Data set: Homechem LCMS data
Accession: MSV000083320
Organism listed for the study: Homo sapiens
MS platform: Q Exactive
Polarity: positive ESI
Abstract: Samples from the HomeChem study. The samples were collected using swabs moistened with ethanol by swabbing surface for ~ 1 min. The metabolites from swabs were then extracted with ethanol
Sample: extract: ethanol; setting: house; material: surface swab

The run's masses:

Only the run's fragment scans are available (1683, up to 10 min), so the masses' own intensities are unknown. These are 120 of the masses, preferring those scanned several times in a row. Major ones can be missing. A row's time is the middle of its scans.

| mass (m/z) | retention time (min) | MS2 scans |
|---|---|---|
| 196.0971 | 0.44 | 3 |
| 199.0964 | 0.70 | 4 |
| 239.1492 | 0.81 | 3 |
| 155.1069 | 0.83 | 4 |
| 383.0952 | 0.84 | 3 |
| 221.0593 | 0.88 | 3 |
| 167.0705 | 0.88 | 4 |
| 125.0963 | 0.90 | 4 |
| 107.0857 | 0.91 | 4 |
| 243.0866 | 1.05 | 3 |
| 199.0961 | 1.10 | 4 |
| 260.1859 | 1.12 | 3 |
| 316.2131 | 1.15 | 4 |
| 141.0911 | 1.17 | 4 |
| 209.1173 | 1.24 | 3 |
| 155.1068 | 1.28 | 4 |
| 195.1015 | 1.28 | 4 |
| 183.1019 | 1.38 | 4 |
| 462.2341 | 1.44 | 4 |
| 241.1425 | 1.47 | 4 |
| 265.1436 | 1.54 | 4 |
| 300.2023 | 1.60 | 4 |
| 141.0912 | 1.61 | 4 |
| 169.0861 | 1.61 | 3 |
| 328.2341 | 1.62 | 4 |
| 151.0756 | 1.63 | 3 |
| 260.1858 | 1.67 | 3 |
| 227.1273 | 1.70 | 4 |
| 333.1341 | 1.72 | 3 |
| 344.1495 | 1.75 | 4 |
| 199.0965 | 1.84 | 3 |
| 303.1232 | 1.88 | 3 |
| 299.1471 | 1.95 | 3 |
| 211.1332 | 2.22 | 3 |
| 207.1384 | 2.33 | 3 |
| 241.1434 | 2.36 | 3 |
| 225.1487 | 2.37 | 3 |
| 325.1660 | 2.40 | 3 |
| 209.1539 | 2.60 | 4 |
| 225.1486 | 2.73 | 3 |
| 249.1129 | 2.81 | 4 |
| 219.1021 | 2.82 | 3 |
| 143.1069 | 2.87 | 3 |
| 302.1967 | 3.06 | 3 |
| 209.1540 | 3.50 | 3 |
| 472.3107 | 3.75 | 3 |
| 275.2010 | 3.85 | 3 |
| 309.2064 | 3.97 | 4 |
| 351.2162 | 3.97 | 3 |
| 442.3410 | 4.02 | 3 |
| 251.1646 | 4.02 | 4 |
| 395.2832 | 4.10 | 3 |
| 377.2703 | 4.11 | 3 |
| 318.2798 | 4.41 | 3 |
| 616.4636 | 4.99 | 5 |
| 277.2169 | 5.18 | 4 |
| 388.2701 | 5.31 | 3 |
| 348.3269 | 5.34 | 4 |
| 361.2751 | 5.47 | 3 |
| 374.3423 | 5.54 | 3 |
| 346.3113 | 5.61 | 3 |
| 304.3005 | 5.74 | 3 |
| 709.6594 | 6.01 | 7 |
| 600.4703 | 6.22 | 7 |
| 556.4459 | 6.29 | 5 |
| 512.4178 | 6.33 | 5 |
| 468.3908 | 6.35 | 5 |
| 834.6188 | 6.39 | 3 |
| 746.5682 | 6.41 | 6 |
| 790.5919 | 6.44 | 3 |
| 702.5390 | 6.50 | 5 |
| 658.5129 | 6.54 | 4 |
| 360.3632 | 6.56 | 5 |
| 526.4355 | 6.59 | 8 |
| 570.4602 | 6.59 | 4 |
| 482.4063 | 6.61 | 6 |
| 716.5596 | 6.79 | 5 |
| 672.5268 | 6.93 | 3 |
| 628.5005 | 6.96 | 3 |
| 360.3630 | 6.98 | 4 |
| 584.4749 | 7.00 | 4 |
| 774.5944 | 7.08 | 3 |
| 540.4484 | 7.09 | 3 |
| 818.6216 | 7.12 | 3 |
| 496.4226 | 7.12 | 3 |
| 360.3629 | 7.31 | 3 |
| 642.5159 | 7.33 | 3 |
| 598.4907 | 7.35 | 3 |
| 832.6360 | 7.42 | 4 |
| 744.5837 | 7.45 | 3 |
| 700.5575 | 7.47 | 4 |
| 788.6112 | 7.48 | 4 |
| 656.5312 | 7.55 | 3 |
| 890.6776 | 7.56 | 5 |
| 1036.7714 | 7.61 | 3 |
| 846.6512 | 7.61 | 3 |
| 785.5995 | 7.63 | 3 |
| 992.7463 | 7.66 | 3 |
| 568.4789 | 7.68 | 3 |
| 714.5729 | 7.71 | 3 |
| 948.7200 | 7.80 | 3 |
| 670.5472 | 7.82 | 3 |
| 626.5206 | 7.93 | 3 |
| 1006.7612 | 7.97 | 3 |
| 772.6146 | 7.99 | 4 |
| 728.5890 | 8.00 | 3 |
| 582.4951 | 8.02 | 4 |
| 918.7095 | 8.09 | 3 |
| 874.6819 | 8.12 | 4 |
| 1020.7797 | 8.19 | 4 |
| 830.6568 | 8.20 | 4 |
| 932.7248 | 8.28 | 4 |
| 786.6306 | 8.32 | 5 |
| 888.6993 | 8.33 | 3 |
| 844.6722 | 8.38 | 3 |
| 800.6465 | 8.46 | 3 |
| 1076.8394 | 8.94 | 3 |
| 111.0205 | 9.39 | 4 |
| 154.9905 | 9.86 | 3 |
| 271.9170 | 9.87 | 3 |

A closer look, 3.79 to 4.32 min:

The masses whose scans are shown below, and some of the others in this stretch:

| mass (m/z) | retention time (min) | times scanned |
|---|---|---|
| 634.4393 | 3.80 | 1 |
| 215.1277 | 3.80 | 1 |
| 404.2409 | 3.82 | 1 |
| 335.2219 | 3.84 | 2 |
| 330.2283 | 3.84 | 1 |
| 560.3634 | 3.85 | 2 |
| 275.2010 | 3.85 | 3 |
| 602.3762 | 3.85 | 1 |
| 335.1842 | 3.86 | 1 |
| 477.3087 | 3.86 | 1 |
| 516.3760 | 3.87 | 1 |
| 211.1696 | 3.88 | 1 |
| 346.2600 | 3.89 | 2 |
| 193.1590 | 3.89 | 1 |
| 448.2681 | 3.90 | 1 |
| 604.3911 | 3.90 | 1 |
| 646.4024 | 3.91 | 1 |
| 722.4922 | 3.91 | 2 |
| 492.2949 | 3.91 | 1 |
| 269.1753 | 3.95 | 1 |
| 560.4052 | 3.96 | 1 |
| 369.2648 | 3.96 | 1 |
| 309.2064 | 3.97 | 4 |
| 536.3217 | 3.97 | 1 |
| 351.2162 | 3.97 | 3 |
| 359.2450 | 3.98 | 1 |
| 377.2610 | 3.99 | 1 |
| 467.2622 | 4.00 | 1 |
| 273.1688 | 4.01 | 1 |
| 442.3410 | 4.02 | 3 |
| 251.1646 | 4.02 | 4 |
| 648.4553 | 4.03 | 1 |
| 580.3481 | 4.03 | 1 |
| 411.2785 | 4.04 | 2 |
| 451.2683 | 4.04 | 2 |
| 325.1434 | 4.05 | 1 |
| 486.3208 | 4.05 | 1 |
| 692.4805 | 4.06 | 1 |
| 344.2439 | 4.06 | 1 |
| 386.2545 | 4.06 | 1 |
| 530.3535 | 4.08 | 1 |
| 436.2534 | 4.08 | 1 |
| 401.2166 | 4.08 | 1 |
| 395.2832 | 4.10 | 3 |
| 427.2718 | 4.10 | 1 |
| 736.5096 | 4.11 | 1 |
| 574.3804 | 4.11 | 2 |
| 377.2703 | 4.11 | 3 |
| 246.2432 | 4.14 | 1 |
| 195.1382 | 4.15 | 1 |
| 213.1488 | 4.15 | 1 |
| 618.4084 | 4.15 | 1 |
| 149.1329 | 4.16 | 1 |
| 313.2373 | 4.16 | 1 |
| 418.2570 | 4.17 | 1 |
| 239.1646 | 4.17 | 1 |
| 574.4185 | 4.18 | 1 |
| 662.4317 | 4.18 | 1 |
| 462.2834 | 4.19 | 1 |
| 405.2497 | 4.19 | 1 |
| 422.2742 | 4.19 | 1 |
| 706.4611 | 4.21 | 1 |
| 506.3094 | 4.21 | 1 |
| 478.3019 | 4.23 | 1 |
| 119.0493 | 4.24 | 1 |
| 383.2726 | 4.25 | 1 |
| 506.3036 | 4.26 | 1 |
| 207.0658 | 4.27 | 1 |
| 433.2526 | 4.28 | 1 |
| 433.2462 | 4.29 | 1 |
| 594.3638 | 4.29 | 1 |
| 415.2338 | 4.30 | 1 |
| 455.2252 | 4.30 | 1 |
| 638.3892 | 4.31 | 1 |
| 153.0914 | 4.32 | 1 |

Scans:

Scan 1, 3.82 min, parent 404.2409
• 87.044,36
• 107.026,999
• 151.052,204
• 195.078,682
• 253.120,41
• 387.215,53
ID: Formula candidates: C16H39NO8P+, score 0.09.

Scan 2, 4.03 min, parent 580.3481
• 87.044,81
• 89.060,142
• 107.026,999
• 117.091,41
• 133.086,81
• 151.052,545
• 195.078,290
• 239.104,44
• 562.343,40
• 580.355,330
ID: By mass alone: 133.086 C6H13O3+, 89.060 C4H9O2+, 87.044 C4H7O2+.

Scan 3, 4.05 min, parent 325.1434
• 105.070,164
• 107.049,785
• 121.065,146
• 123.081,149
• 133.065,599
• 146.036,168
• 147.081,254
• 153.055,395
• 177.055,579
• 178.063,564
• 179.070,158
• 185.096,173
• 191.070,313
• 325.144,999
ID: The ion is C20H21O4+. A better scan would help confirm this.
Peak assignments: 105.070 C8H9+; 107.049 C7H7O+; 121.065 C8H9O+; 123.081 C8H11O+; 133.065 C9H9O+; 146.036 C9H6O2+•; 147.081 C10H11O+; 153.055 C8H9O3+; 177.055 C10H9O3+; 178.063 C10H10O3+•; 179.070 C10H11O3+; 185.096 C13H13O+; 191.070 C11H11O3+; 325.144 C20H21O4+ (precursor)

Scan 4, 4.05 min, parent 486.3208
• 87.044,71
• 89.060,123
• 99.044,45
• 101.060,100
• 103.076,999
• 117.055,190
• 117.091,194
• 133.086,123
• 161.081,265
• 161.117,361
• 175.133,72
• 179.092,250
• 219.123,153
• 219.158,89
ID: By mass alone: 161.117 C8H17O3+, 161.081 C7H13O4+, 133.086 C6H13O3+, 117.091 C6H13O2+, 117.055 C5H9O3+, 103.076 C5H11O2+, 101.060 C5H9O2+, 89.060 C4H9O2+, 87.044 C4H7O2+.

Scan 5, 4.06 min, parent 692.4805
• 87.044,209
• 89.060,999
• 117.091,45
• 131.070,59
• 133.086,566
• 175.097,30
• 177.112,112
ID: Ion formula probably C32H70NO14+.
Peak assignments: 87.044 C4H7O2+; 89.060 C4H9O2+; 117.091 C6H13O2+; 131.070 C6H11O3+; 133.086 C6H13O3+; 177.112 C8H17O4+
Chance of each structure for C32H66O14 [M+NH4]+: CC(CO)OCC(C)OCC(C)OCC(C)OCC(C)OCC(C)OCCOCCOCCOCCOCCOCCOCCO (in silico) 0.10; none of these 0.90

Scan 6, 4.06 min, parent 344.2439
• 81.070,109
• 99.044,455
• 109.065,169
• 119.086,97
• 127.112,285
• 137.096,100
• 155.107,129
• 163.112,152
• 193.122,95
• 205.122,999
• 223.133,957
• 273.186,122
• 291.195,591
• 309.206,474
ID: Ion C18H34NO5+, likely [M+NH4]+ of C18H30O5; structure open.
Peak assignments: 81.070 C6H9+; 99.044 C5H7O2+; 109.065 C7H9O+; 119.086 C9H11+; 127.112 C8H15O+; 137.096 C9H13O+; 155.107 C9H15O2+; 163.112 C11H15O+; 273.186 C18H25O2+; 291.195 C18H27O3+ loss of 2 H2O + NH3; 309.206 C18H29O4+ loss of H2O + NH3

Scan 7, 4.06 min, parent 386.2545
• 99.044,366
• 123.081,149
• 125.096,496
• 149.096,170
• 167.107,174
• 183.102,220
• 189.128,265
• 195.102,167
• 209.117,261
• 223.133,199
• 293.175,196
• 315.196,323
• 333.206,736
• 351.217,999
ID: Ion formula probably C20H36NO6+.
Peak assignments: 99.044 C5H7O2+; 123.081 C8H11O+; 125.096 C8H13O+; 149.096 C10H13O+; 167.107 C10H15O2+; 183.102 C10H15O3+; 189.128 C13H17O+; 195.102 C11H15O3+; 209.117 C12H17O3+; 223.133 C13H19O3+; 293.175 C17H25O4+; 315.196 C20H27O3+; 333.206 C20H29O4+ loss of 2 H2O + NH3; 351.217 C20H31O5+ loss of H2O + NH3

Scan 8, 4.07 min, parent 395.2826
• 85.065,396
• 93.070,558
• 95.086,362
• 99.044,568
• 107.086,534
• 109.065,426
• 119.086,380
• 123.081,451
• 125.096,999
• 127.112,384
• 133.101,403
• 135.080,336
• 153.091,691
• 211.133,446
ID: Ion formula probably C23H39O5+.
Peak assignments: 85.065 C5H9O+; 93.070 C7H9+; 95.086 C7H11+; 99.044 C5H7O2+; 107.086 C8H11+; 109.065 C7H9O+; 119.086 C9H11+; 123.081 C8H11O+; 125.096 C8H13O+; 127.112 C8H15O+; 133.101 C10H13+; 135.080 C9H11O+; 153.091 C9H13O2+; 211.133 C12H19O3+

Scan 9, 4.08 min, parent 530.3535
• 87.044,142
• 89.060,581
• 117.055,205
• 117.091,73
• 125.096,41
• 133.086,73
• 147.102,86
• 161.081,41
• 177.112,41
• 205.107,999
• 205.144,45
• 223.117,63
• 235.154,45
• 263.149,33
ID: Ion C24H52NO11+, likely [M+NH4]+ of C24H48O11; structure open.
Peak assignments: 87.044 C4H7O2+; 89.060 C4H9O2+; 117.055 C5H9O3+; 117.091 C6H13O2+; 125.096 C8H13O+; 133.086 C6H13O3+; 147.102 C7H15O3+; 161.081 C7H13O4+; 177.112 C8H17O4+; 205.107 C9H17O5+; 205.144 C10H21O4+; 223.117 C9H19O6+; 235.154 C11H23O5+

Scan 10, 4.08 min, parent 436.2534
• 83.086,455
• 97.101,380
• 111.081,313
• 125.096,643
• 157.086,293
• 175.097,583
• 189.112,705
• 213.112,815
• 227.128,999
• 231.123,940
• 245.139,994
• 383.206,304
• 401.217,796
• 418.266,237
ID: Ion formula probably C20H38NO9+.
Peak assignments: 83.086 C6H11+; 97.101 C7H13+; 111.081 C7H11O+; 125.096 C8H13O+; 157.086 C8H13O3+; 175.097 C8H15O4+; 189.112 C9H17O4+; 213.112 C11H17O4+; 227.128 C12H19O4+; 231.123 C11H19O5+; 245.139 C12H21O5+; 383.206 C20H31O7+ loss of 2 H2O + NH3; 401.217 C20H33O8+ loss of H2O + NH3

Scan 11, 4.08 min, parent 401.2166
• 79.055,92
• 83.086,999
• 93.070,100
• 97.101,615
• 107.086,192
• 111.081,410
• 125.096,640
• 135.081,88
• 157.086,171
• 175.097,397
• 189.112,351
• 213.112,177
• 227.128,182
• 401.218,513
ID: Ion formula probably C20H33O8+.
Peak assignments: 79.055 C6H7+; 83.086 C6H11+; 93.070 C7H9+; 97.101 C7H13+; 107.086 C8H11+; 111.081 C7H11O+; 125.096 C8H13O+; 135.081 C9H11O+; 157.086 C8H13O3+; 175.097 C8H15O4+; 189.112 C9H17O4+; 213.112 C11H17O4+; 227.128 C12H19O4+; 401.218 C20H33O8+ (precursor)

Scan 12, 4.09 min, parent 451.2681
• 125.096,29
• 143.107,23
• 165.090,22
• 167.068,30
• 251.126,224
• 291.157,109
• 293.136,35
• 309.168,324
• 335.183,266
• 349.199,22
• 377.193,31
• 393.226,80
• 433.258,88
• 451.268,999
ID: Ion formula probably C23H40NaO7+. This spectrum alone may not be enough to confirm it.
Peak assignments: 125.096 C8H13O+; 143.107 C8H15O2+; 165.090 C10H13O2+; 167.068 C7H12NaO3+; 251.126 C12H20NaO4+; 291.157 C15H24NaO4+; 293.136 C14H22NaO5+; 309.168 C15H26NaO5+; 335.183 C17H28NaO5+; 349.199 C18H30NaO5+; 377.193 C19H30NaO6+ loss of C4H10O; 393.226 C20H34NaO6+ loss of C3H6O; 451.268 C23H40NaO7+ (precursor)

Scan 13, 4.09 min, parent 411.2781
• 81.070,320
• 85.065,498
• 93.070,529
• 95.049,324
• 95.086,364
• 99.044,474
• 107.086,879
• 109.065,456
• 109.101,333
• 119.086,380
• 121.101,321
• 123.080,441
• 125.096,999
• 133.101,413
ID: By mass alone: 133.101 C10H13+, 125.096 C8H13O+, 123.080 C8H11O+, 121.101 C9H13+, 119.086 C9H11+, 109.101 C8H13+, 109.065 C7H9O+, 107.086 C8H11+, 99.044 C5H7O2+, 95.086 C7H11+, 95.049 C6H7O+, 93.070 C7H9+, 85.065 C5H9O+, 81.070 C6H9+. Formula candidates: C20H43O6S+, score 0.12.

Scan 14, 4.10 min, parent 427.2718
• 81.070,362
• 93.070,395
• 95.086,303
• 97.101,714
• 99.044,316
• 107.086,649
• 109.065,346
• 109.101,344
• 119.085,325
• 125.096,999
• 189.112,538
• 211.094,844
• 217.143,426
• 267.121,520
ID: By mass alone: 125.096 C8H13O+, 119.085 C9H11+, 109.101 C8H13+, 109.065 C7H9O+, 107.086 C8H11+, 99.044 C5H7O2+, 97.101 C7H13+, 95.086 C7H11+, 93.070 C7H9+, 81.070 C6H9+.

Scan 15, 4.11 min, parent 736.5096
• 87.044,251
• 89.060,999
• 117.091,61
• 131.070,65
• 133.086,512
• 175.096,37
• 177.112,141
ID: By mass alone: 133.086 C6H13O3+, 131.070 C6H11O3+, 117.091 C6H13O2+, 89.060 C4H9O2+, 87.044 C4H7O2+. Commonly read as 133.086 (polyethylene glycol unit), 89.060 (polyethylene glycol unit), though other structures fit. Formula candidates: C40H70N3O9+, score 0.18.

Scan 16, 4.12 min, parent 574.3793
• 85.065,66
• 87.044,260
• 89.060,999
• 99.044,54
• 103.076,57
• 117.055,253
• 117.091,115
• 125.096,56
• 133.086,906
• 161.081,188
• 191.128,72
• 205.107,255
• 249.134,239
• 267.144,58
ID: Ion C26H56NO12+, likely [M+NH4]+ of C26H52O12; structure open.
Peak assignments: 85.065 C5H9O+; 87.044 C4H7O2+; 89.060 C4H9O2+; 99.044 C5H7O2+; 103.076 C5H11O2+; 117.055 C5H9O3+; 117.091 C6H13O2+; 125.096 C8H13O+; 133.086 C6H13O3+; 161.081 C7H13O4+; 191.128 C9H19O4+; 205.107 C9H17O5+; 249.134 C11H21O6+; 267.144 C11H23O7+

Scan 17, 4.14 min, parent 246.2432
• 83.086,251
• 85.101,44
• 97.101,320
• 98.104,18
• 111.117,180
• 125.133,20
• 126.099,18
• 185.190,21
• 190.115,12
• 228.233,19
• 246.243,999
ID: The ion is C14H32NO2+.
Peak assignments: 83.086 C6H11+; 85.101 C6H13+; 97.101 C7H13+; 111.117 C8H15+; 125.133 C9H17+; 185.190 C12H25O+ loss of C2H7NO; 228.233 C14H30NO+ loss of H2O; 246.243 C14H32NO2+ (precursor)

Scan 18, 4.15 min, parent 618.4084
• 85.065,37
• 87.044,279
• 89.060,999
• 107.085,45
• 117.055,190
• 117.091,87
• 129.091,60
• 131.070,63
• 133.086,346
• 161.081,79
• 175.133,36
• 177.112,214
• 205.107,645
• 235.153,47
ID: Ion C28H60NO13+, likely [M+NH4]+ of C28H56O13; structure open. Likely class: Carboxylic acids and derivatives.
Peak assignments: 87.044 C4H7O2+; 89.060 C4H9O2+; 107.085 C8H11+; 117.055 C5H9O3+; 117.091 C6H13O2+; 129.091 C7H13O2+; 131.070 C6H11O3+; 133.086 C6H13O3+; 161.081 C7H13O4+; 177.112 C8H17O4+; 205.107 C9H17O5+
Chance of each structure for C28H56O13 [M+NH4]+: COCCOCCOCCOCCOCCOCCOCCOCCOCCOCCOCCC(=O)OC(C)(C)C 0.07; CCOC(=O)CCOCCOCCOCCOCCOCCOCCOCCOCCOCCOCCOC(C)C 0.03; none of these 0.90

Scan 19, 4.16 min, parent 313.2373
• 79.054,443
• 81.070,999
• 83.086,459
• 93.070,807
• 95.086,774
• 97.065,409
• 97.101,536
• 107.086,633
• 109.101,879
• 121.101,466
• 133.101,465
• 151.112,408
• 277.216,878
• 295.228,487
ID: Ion C18H33O4+, likely [M+H]+ of C18H32O4; structure open.
Peak assignments: 79.054 C6H7+; 81.070 C6H9+; 83.086 C6H11+; 93.070 C7H9+; 95.086 C7H11+; 97.065 C6H9O+; 97.101 C7H13+; 107.086 C8H11+; 109.101 C8H13+; 121.101 C9H13+; 133.101 C10H13+; 151.112 C10H15O+; 277.216 C18H29O2+ loss of 2 H2O; 295.228 C18H31O3+ loss of H2O

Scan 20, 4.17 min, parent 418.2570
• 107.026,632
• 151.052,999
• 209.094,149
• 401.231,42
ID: Formula candidates: C17H41NO8P+, score 0.15.

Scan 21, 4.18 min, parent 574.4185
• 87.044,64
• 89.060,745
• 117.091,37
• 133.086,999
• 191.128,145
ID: Ion C27H60NO11+, likely [M+NH4]+ of C27H56O11; structure open.
Peak assignments: 87.044 C4H7O2+; 89.060 C4H9O2+; 133.086 C6H13O3+; 191.128 C9H19O4+
Chance of each structure for C27H56O11 [M+NH4]+: CC(CO)OCC(C)OCC(C)OCC(C)OCC(C)OCC(C)OCC(C)OCCOCCOCCO (in silico) 0.14; none of these 0.86

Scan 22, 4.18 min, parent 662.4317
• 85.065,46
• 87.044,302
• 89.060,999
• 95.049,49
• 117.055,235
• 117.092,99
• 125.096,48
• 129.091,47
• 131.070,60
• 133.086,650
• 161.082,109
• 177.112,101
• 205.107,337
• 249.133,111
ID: Ion C30H64NO14+, likely [M+NH4]+ of C30H60O14; structure open.
Peak assignments: 85.065 C5H9O+; 87.044 C4H7O2+; 89.060 C4H9O2+; 95.049 C6H7O+; 117.055 C5H9O3+; 117.092 C6H13O2+; 125.096 C8H13O+; 129.091 C7H13O2+; 131.070 C6H11O3+; 133.086 C6H13O3+; 161.082 C7H13O4+; 177.112 C8H17O4+; 205.107 C9H17O5+; 249.133 C11H21O6+

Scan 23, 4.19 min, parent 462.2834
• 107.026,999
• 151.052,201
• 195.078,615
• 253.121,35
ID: Formula candidates: C19H45NO9P+, score 0.16.

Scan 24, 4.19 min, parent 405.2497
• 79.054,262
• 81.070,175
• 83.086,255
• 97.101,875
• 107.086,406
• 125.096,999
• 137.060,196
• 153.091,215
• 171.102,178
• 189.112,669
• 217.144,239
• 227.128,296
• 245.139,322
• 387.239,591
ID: Ion formula probably C20H37O8+.
Peak assignments: 79.054 C6H7+; 81.070 C6H9+; 83.086 C6H11+; 97.101 C7H13+; 107.086 C8H11+; 125.096 C8H13O+; 137.060 C8H9O2+; 153.091 C9H13O2+; 171.102 C9H15O3+; 189.112 C9H17O4+; 217.144 C11H21O4+; 227.128 C12H19O4+; 245.139 C12H21O5+; 387.239 C20H35O7+ loss of H2O

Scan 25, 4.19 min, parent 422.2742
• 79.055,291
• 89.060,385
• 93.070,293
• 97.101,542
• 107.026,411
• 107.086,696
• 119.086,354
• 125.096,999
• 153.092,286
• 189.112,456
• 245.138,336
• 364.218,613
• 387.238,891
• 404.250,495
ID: Ion formula probably C20H40NO8+.
Peak assignments: 79.055 C6H7+; 89.060 C4H9O2+; 93.070 C7H9+; 97.101 C7H13+; 107.086 C8H11+; 119.086 C9H11+; 125.096 C8H13O+; 153.092 C9H13O2+; 189.112 C9H17O4+; 245.138 C12H21O5+; 387.238 C20H35O7+ loss of H2O + NH3

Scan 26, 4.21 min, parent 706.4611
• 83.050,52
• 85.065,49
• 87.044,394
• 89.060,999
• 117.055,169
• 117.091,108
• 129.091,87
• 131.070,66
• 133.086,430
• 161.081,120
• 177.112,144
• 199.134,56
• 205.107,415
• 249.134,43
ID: By mass alone: 161.081 C7H13O4+, 133.086 C6H13O3+, 131.070 C6H11O3+, 129.091 C7H13O2+, 117.091 C6H13O2+, 117.055 C5H9O3+, 89.060 C4H9O2+, 87.044 C4H7O2+, 83.050 C5H7O+. Commonly read as 133.086 (polyethylene glycol unit), 89.060 (polyethylene glycol unit), though other structures fit.

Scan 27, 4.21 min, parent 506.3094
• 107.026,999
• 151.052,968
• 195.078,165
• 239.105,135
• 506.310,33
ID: Formula candidates: C21H49NO10P+, score 0.19.

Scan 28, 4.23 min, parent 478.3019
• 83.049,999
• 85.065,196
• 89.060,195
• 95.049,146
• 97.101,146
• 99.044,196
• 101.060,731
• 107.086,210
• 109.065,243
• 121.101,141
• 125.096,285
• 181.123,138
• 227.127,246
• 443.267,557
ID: Ion formula probably C23H44NO9+.
Peak assignments: 83.049 C5H7O+; 85.065 C5H9O+; 89.060 C4H9O2+; 95.049 C6H7O+; 97.101 C7H13+; 99.044 C5H7O2+; 101.060 C5H9O2+; 107.086 C8H11+; 109.065 C7H9O+; 121.101 C9H13+; 125.096 C8H13O+; 181.123 C11H17O2+; 227.127 C12H19O4+

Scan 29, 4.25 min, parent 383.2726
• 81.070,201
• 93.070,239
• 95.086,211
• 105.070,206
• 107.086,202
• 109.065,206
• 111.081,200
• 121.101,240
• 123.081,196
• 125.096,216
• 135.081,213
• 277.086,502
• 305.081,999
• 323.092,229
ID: By mass alone: 135.081 C9H11O+, 125.096 C8H13O+, 123.081 C8H11O+, 121.101 C9H13+, 111.081 C7H11O+, 109.065 C7H9O+, 107.086 C8H11+, 105.070 C8H9+, 95.086 C7H11+, 93.070 C7H9+, 81.070 C6H9+.

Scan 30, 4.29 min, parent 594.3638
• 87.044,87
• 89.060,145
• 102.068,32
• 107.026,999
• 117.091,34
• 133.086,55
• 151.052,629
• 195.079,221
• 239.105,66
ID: By mass alone: 133.086 C6H13O3+, 89.060 C4H9O2+, 87.044 C4H7O2+.

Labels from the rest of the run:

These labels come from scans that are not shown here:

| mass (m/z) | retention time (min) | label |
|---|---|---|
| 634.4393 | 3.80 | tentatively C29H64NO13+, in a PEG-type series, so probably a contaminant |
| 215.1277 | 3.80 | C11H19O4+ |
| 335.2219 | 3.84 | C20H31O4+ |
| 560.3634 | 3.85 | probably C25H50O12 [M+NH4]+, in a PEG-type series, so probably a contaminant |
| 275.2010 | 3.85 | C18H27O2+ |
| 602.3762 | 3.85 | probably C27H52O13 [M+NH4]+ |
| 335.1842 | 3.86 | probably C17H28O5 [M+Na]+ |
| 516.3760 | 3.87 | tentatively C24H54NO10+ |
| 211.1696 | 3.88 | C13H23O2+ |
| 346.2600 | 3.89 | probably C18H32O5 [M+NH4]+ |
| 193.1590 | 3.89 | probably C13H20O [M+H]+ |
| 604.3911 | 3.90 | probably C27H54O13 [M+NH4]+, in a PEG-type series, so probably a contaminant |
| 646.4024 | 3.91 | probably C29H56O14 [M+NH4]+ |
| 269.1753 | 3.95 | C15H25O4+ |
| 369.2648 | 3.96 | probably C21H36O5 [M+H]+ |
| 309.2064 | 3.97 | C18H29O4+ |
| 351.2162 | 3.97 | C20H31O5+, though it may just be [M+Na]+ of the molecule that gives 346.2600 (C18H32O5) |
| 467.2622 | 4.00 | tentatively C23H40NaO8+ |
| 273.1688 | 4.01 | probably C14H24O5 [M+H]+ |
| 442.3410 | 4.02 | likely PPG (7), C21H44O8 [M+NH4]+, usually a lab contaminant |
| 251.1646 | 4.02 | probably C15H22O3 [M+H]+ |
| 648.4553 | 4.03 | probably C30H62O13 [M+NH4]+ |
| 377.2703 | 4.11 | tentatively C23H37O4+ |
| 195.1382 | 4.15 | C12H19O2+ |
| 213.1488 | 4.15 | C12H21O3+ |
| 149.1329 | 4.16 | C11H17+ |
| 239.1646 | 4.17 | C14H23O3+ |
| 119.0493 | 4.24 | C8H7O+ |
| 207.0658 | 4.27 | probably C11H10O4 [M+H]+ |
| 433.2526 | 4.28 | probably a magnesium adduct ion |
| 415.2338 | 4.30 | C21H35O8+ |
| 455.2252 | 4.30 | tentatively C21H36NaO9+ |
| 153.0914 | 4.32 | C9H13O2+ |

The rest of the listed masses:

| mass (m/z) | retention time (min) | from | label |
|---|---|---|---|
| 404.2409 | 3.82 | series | probably an ethoxylated polymer, one of a series with steps of C2H4O |
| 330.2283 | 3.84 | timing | probably [M+NH4]+ of the molecule that gives 335.1842 (C17H28O5) |
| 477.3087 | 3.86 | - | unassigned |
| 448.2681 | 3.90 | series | probably an ethoxylated polymer, one of a series with steps of C2H4O |
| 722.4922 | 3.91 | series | probably an ethoxylated polymer, one of a series with steps of C2H4O |
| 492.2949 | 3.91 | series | probably an ethoxylated polymer, one of a series with steps of C2H4O |
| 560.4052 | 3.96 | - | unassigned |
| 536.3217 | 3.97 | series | probably an ethoxylated polymer, one of a series with steps of C2H4O |
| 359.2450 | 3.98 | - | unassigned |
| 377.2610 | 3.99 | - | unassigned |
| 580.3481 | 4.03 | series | probably an ethoxylated polymer, one of a series with steps of C2H4O |
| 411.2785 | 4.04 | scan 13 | unassigned |
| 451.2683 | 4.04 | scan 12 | tentatively C23H40NaO7+ |
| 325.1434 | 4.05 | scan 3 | probably C20H21O4+ |
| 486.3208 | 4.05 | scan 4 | unassigned |
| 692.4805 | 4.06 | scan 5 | tentatively C32H70NO14+ |
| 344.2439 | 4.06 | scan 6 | probably C18H30O5 [M+NH4]+ |
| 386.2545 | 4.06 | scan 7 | tentatively C20H36NO6+ |
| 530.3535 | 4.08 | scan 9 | probably C24H48O11 [M+NH4]+ |
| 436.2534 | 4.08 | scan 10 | tentatively C20H38NO9+ |
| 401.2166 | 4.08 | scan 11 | tentatively C20H33O8+ |
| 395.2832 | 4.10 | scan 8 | tentatively C23H39O5+ |
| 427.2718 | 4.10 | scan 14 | unassigned |
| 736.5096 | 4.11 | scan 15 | unassigned |
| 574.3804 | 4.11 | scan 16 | probably C26H52O12 [M+NH4]+ |
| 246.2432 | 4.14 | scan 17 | C14H32NO2+ |
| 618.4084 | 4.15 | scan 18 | probably C28H56O13 [M+NH4]+ |
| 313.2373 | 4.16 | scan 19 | probably C18H32O4 [M+H]+ |
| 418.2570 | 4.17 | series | probably an ethoxylated polymer, one of a series with steps of C2H4O |
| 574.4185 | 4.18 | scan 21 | probably C27H56O11 [M+NH4]+ |
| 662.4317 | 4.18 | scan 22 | probably C30H60O14 [M+NH4]+ |
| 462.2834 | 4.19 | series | probably an ethoxylated polymer, one of a series with steps of C2H4O |
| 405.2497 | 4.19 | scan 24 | tentatively C20H37O8+ |
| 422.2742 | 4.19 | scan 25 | tentatively C20H40NO8+ |
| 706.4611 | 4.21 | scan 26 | unassigned |
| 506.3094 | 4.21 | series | probably an ethoxylated polymer, one of a series with steps of C2H4O |
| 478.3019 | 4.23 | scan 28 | tentatively C23H44NO9+ |
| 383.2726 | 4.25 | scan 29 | unassigned |
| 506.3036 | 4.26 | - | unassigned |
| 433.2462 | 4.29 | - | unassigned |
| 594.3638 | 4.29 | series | probably an ethoxylated polymer, one of a series with steps of C2H4O |
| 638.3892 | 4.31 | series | probably an ethoxylated polymer, one of a series with steps of C2H4O |

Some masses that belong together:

- At 3.86 min, 2 masses probably come from one molecule, C17H28O5: 335.1842 [M+Na]+ and 330.2283 [M+NH4]+.